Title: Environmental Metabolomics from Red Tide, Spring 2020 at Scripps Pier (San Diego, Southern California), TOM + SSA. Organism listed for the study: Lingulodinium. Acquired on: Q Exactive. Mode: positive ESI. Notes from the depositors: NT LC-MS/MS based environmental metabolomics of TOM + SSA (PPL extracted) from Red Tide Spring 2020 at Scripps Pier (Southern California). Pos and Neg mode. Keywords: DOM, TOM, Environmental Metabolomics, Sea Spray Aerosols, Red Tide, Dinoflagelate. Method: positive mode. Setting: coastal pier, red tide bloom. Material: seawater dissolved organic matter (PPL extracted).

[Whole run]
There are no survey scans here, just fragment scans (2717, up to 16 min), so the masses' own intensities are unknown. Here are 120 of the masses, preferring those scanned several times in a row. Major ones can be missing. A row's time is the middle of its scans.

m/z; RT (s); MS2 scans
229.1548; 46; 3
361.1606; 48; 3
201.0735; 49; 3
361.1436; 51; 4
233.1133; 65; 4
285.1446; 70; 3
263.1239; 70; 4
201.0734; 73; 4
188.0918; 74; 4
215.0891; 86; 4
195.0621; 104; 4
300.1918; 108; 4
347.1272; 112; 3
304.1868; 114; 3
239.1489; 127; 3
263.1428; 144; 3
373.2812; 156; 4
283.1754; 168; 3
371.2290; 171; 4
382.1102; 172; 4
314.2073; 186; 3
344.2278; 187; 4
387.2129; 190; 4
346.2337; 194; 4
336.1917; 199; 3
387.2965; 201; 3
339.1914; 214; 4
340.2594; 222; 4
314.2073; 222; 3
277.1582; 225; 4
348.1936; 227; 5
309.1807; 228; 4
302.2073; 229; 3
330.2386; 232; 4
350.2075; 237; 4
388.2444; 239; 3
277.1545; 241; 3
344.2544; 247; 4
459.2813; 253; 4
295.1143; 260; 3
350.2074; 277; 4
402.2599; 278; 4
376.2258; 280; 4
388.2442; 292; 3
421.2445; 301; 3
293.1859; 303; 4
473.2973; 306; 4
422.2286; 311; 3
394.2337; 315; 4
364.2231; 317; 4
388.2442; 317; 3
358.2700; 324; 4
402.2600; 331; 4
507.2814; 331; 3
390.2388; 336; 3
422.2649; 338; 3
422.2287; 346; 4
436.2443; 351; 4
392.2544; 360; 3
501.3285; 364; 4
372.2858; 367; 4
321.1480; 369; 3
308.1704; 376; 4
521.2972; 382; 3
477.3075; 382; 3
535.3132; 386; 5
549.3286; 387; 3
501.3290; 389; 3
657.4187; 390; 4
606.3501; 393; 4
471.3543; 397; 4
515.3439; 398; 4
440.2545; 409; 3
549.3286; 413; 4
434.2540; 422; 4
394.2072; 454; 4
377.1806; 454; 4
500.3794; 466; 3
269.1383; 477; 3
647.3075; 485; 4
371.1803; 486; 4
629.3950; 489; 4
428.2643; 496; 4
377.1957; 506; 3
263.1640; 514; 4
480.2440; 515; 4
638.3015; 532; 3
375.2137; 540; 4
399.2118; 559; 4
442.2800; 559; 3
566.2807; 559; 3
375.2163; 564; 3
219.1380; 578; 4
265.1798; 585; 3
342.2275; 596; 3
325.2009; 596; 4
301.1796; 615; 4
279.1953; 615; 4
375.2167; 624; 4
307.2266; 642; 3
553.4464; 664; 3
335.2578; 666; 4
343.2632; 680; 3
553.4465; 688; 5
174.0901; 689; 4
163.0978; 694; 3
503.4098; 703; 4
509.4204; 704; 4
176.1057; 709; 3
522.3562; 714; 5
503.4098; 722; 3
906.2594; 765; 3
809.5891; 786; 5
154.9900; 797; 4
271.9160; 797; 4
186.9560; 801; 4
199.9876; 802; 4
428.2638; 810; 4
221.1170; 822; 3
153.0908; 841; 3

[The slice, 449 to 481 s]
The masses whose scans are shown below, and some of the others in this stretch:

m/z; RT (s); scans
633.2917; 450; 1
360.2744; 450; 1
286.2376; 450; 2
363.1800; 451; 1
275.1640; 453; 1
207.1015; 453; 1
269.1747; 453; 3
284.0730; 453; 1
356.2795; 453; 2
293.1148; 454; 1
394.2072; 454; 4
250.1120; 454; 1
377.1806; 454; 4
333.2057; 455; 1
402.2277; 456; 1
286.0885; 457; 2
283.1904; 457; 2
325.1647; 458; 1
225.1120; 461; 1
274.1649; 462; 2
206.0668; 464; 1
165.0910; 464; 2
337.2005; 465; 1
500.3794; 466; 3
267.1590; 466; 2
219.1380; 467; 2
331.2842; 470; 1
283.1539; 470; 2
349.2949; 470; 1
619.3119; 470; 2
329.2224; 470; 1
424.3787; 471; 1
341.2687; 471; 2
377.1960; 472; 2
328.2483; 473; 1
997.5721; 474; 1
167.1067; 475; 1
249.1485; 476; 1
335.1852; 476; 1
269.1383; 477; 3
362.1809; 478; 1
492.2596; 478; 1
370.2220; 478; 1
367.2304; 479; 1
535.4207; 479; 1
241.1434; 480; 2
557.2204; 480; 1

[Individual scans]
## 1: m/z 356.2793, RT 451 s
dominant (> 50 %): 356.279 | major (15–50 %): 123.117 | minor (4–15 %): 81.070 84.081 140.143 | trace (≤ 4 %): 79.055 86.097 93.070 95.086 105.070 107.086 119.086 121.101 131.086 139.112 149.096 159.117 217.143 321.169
Composition C20H38NO4+; not identified further. Confidence 1.00. Likely class: Fatty Acyls.

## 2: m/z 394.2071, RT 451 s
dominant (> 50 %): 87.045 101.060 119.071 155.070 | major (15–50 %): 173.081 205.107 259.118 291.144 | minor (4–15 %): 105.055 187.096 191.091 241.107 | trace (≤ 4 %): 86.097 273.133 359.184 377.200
Peaks explained: 205.107 C9H17O5+, 173.081 C8H13O4+, 155.070 C8H11O3+, 119.071 C5H11O3+, 101.060 C5H9O2+, 87.045 C4H7O2+. Likely formula C17H28O9 ([M+NH4]+, ion C17H32NO9+). Confidence 0.99.

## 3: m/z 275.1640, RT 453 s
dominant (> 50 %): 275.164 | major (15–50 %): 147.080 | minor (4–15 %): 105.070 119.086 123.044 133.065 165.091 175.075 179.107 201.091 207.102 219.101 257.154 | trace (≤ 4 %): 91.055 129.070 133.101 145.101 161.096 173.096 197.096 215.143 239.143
Composition C17H23O3+; not identified further. Confidence 1.00.

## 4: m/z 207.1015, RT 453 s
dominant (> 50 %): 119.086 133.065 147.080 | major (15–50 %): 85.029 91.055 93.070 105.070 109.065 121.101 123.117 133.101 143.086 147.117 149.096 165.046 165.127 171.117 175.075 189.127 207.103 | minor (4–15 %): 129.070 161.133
Assigned ions: 147.080 C10H11O+, 133.065 C9H9O+, 119.086 C9H11+. Composition C12H15O3+; not identified further. Confidence 1.00.

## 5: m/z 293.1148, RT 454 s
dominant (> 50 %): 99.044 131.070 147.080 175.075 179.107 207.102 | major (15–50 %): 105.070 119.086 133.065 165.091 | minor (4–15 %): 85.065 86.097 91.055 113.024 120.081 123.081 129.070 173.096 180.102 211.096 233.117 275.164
Tentative formulas, best first: C12H22O6P+ 0.68; C17H18NaO3+ 0.11. The first would be C12H21O6P as [M+H]+. By mass alone: 131.070 C6H11O3+, 119.086 C9H11+, 113.024 C5H5O3+, 105.070 C8H9+, 99.044 C5H7O2+.

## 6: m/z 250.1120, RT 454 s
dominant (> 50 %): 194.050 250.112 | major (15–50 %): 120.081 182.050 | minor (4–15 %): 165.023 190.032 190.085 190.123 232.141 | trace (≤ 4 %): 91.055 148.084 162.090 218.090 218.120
Best ion formula, uncertain: C11H16N5S+. Confidence 0.58.
Chance of each structure for C11H15N5S [M+H]+: N-(3-methylbut-2-enyl)-2-methylsulfanyl-7H-purin-6-amine, CSc1nc(NCC=C(C)C)c2[nH]cnc2n1 (31%) | other (69%)

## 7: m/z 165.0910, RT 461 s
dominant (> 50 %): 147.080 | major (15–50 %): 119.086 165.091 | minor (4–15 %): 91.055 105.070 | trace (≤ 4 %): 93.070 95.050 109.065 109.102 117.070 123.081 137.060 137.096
Assigned product ions: 147.080 C10H11O+, 119.086 C9H11+. Composition C10H13O2+; not identified further. Confidence 1.00.

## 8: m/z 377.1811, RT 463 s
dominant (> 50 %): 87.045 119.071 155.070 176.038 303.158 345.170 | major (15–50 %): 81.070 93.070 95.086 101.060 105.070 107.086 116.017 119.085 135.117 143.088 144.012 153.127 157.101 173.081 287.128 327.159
This mass peaks at the same time as that of scan 2, and the two masses fit one molecule, C17H28O9, as [M+NH4]+ there and [M+H]+ here. So this ion is probably C17H29O9+.
Chance of each structure for C17H28O9 [M+H]+: COC(=O)CC(C)OC(=O)CC(C)OC(=O)CC(C)OC(=O)CC(C)O (in silico) (6%) | COC(C)CC(=O)OC(C)CC(=O)OC(C)CC(=O)OC(C)CC(=O)O (in silico) (4%) | other (90%)

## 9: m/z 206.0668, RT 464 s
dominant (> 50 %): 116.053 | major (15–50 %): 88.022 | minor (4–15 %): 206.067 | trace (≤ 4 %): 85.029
Likely formula C8H15NOS2 ([M+H]+, ion C8H16NOS2+). Confidence 0.91.

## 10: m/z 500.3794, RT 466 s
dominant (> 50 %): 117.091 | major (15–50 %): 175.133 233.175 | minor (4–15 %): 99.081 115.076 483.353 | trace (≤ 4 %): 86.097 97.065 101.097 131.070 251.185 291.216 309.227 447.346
Likely PPG (8), CC(O)COC(C)COC(C)COC(C)COC(C)COC(C)COC(C)COC(C)CO (C24H50O9, [M+NH4]+). Confidence 0.77. Likely class: Organooxygen compounds.
Chance of each structure for C24H50O9 [M+NH4]+: PPG (8), CC(O)COC(C)COC(C)COC(C)COC(C)COC(C)COC(C)COC(C)CO (77%) | OCCCOCCCOCCCOCCCOCCCOCCCOCCCOCCCO (5%) | CC(O)COC(C)COC(C)COC(C)COCC(C)OCC(C)OCC(C)OCC(C)O (4%) | other (14%)

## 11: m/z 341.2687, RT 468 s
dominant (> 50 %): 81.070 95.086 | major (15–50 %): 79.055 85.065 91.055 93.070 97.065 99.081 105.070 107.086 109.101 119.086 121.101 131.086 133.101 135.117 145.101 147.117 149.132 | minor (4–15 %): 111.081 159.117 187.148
Likely formula C20H36O4 ([M+H]+, ion C20H37O4+). Confidence 0.87.

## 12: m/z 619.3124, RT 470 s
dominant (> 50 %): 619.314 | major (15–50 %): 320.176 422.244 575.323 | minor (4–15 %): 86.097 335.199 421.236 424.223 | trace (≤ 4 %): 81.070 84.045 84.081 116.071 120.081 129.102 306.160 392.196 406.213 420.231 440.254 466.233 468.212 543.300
Mass differences fit CO2 to 575.323. By mass alone: 116.071 C5H10NO2+, 86.097 C5H12N+. Possible markers: 86.097 (leucine or isoleucine immonium).

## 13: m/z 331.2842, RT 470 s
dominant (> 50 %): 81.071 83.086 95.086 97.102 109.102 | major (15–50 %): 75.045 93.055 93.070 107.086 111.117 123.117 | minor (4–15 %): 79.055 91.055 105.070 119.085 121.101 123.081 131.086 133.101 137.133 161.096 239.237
Fragments: 109.102 C8H13+, 95.086 C7H11+, 83.086 C6H11+, 81.071 C6H9+. Likely formula C19H38O4 ([M+H]+, ion C19H39O4+). Confidence 0.98.

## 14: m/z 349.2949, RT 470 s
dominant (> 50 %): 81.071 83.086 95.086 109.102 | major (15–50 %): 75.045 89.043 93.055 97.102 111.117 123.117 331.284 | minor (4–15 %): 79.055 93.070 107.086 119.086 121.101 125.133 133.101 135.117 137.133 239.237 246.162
Fragments: 123.117 C9H15+, 109.102 C8H13+, 97.102 C7H13+, 95.086 C7H11+, 83.086 C6H11+, 81.071 C6H9+. Likely formula C19H40O5 ([M+H]+, ion C19H41O5+). Confidence 0.98.

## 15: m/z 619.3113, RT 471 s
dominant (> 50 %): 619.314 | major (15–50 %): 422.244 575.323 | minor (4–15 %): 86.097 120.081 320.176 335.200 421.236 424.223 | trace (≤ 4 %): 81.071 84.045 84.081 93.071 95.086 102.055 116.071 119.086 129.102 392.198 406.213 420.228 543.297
Mass differences fit CO2 to 575.323. By mass alone: 129.102 C6H13N2O+, 119.086 C9H11+, 116.071 C5H10NO2+, 86.097 C5H12N+, 84.045 C4H6NO+. Possible markers: 86.097 (leucine or isoleucine immonium).

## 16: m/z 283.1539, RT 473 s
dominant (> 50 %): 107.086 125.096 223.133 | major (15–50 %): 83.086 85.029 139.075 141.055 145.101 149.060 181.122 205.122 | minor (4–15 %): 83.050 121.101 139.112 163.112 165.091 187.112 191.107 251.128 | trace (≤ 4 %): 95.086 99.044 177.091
Likely formula C15H22O5 ([M+H]+, ion C15H23O5+). Confidence 0.89.

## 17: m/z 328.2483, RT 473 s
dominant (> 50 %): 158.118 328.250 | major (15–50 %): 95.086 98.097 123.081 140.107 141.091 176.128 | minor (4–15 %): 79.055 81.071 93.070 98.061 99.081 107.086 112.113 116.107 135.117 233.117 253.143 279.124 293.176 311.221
[M+H]+ of C18H33NO4; a weak lead is CC(C)CC1NC(=O)CCCCCCCC(C)OC(=O)CC1O or something close to it. Confidence 0.55.

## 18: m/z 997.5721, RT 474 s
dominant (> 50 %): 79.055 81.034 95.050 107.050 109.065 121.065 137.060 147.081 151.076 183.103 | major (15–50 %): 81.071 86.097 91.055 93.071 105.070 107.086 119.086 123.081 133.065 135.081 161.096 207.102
By mass alone: 137.060 C8H9O2+, 121.065 C8H9O+, 109.065 C7H9O+, 95.050 C6H7O+, 81.034 C5H5O+.

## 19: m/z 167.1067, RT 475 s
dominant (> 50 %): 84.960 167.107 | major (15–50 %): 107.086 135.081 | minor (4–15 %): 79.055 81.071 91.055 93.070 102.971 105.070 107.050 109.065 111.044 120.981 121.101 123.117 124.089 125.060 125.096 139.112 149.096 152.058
Likely formula C10H14O2 ([M+H]+, ion C10H15O2+). Confidence 0.80.

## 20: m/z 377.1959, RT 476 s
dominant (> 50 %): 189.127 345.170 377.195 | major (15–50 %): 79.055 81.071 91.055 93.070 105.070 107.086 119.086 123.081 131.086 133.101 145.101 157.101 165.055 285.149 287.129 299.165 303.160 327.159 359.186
Peaks explained: 359.186 C21H27O5+, 345.170 C20H25O5+, 327.159 C20H23O4+, 189.127 C13H17O+, 165.055 C9H9O3+, 119.086 C9H11+. Composition C21H29O6+; not identified further. Confidence 1.00.

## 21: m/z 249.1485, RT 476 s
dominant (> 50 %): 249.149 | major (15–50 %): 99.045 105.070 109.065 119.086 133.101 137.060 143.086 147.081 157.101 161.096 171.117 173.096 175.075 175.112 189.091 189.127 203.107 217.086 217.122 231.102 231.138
Peaks explained: 231.138 C15H19O2+, 189.091 C12H13O2+, 175.112 C12H15O+. Likely formula C15H20O3 ([M+H]+, ion C15H21O3+). Confidence 0.82.

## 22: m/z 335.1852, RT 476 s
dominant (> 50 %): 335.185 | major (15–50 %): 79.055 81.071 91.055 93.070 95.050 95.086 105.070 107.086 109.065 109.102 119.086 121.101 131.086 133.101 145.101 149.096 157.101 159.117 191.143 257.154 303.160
Fragment formulas: 119.086 C9H11+, 109.102 C8H13+, 107.086 C8H11+, 105.070 C8H9+, 93.070 C7H9+, 81.071 C6H9+. Composition C19H27O5+; not identified further. Confidence 0.99.

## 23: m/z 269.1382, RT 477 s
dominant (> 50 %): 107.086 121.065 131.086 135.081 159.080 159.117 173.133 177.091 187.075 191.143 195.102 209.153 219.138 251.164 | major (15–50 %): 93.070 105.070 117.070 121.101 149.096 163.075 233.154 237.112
Assigned product ions: 195.102 C11H15O3+, 191.143 C13H19O+, 159.117 C12H15+, 159.080 C11H11O+, 135.081 C9H11O+, 121.065 C8H9O+. Likely formula C14H20O5 ([M+H]+, ion C14H21O5+). Confidence 0.87.

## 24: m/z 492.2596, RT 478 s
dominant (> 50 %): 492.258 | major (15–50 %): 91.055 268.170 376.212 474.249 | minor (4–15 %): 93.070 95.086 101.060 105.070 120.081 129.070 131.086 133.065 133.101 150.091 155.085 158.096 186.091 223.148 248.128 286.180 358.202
Assigned product ions: 474.249 C26H36NO7+, 376.212 C21H30NO5+, 268.170 C18H22NO+, 158.096 C11H12N+, 150.091 C9H12NO+, 91.055 C7H7+. Best ion formula, uncertain: C26H38NO8+. Confidence 0.84.

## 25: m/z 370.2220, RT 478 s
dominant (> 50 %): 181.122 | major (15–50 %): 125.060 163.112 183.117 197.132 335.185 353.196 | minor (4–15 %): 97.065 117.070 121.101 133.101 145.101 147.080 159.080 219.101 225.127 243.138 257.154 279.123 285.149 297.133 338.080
Likely formula C19H28O6 ([M+NH4]+, ion C19H32NO6+). Confidence 0.96.

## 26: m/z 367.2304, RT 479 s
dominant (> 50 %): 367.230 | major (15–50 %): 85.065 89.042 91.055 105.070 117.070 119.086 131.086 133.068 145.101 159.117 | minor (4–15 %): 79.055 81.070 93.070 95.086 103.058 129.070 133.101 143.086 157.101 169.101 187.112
Best ion formula, uncertain: C21H35O3S+. Confidence 0.64.
Chance of each structure for C21H34O3S [M+H]+: CCCCCC(O)C=CC1CC2CC(S2)C1CC=CCCCC(=O)O (14%) | other (86%)

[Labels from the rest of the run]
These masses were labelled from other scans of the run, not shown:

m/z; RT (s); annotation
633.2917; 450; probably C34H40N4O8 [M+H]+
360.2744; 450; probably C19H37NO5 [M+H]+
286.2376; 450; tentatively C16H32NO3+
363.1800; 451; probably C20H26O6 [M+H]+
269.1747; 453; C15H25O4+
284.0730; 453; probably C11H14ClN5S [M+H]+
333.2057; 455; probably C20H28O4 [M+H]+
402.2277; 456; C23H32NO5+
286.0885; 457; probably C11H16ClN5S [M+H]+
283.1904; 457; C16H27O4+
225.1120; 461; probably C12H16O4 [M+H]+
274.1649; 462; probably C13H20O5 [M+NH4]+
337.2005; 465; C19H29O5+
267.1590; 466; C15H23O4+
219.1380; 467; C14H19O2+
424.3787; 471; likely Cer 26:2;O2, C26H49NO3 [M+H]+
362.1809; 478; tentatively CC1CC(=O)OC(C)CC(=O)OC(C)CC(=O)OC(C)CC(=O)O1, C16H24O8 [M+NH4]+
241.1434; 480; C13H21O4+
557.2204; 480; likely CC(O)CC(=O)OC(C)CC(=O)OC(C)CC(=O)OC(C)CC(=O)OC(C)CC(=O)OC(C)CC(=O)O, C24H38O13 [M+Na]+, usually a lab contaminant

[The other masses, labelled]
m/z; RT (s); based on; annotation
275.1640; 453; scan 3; C17H23O3+
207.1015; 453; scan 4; C12H15O3+
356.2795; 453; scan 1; C20H38NO4+
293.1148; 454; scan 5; unassigned
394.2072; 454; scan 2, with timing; probably [M+NH4]+ of the molecule that gives 377.1806 (C17H28O9)
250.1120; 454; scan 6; tentatively C11H16N5S+
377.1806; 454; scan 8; probably C17H28O9 [M+H]+
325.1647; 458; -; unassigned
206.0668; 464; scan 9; probably C8H15NOS2 [M+H]+
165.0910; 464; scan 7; C10H13O2+
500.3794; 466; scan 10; likely PPG (8), C24H50O9 [M+NH4]+, usually a lab contaminant
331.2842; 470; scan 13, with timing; probably [M+H-H2O]+ of the molecule that gives 349.2949 (C19H40O5)
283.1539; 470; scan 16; probably C15H22O5 [M+H]+
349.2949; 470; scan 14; probably C19H40O5 [M+H]+
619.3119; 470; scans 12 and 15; unassigned
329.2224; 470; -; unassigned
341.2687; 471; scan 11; probably C20H36O4 [M+H]+
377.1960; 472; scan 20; C21H29O6+
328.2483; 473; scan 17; tentatively CC(C)CC1NC(=O)CCCCCCCC(C)OC(=O)CC1O or an isomer, C18H33NO4 [M+H]+
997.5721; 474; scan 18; unassigned
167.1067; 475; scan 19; probably C10H14O2 [M+H]+
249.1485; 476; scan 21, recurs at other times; probably C15H20O3 [M+H]+ (perhaps background, or a peak's tail)
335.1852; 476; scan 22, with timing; probably [M+H-H2O]+ of the molecule that gives 370.2220 (C19H28O6)
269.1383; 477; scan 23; probably C14H20O5 [M+H]+
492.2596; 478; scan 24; tentatively C26H38NO8+
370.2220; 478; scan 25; probably C19H28O6 [M+NH4]+
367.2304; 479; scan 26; tentatively C21H35O3S+
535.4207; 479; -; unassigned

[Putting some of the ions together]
- At 454 s, 2 masses probably come from one molecule, C17H28O9: 377.1806 [M+H]+ and 394.2072 [M+NH4]+.
- At 470 s, 2 masses probably come from one molecule, C19H40O5: 349.2949 [M+H]+ and 331.2842 [M+H-H2O]+.
- At 478 s, 2 masses probably come from one molecule, C19H28O6: 370.2220 [M+NH4]+ and 335.1852 [M+H-H2O]+.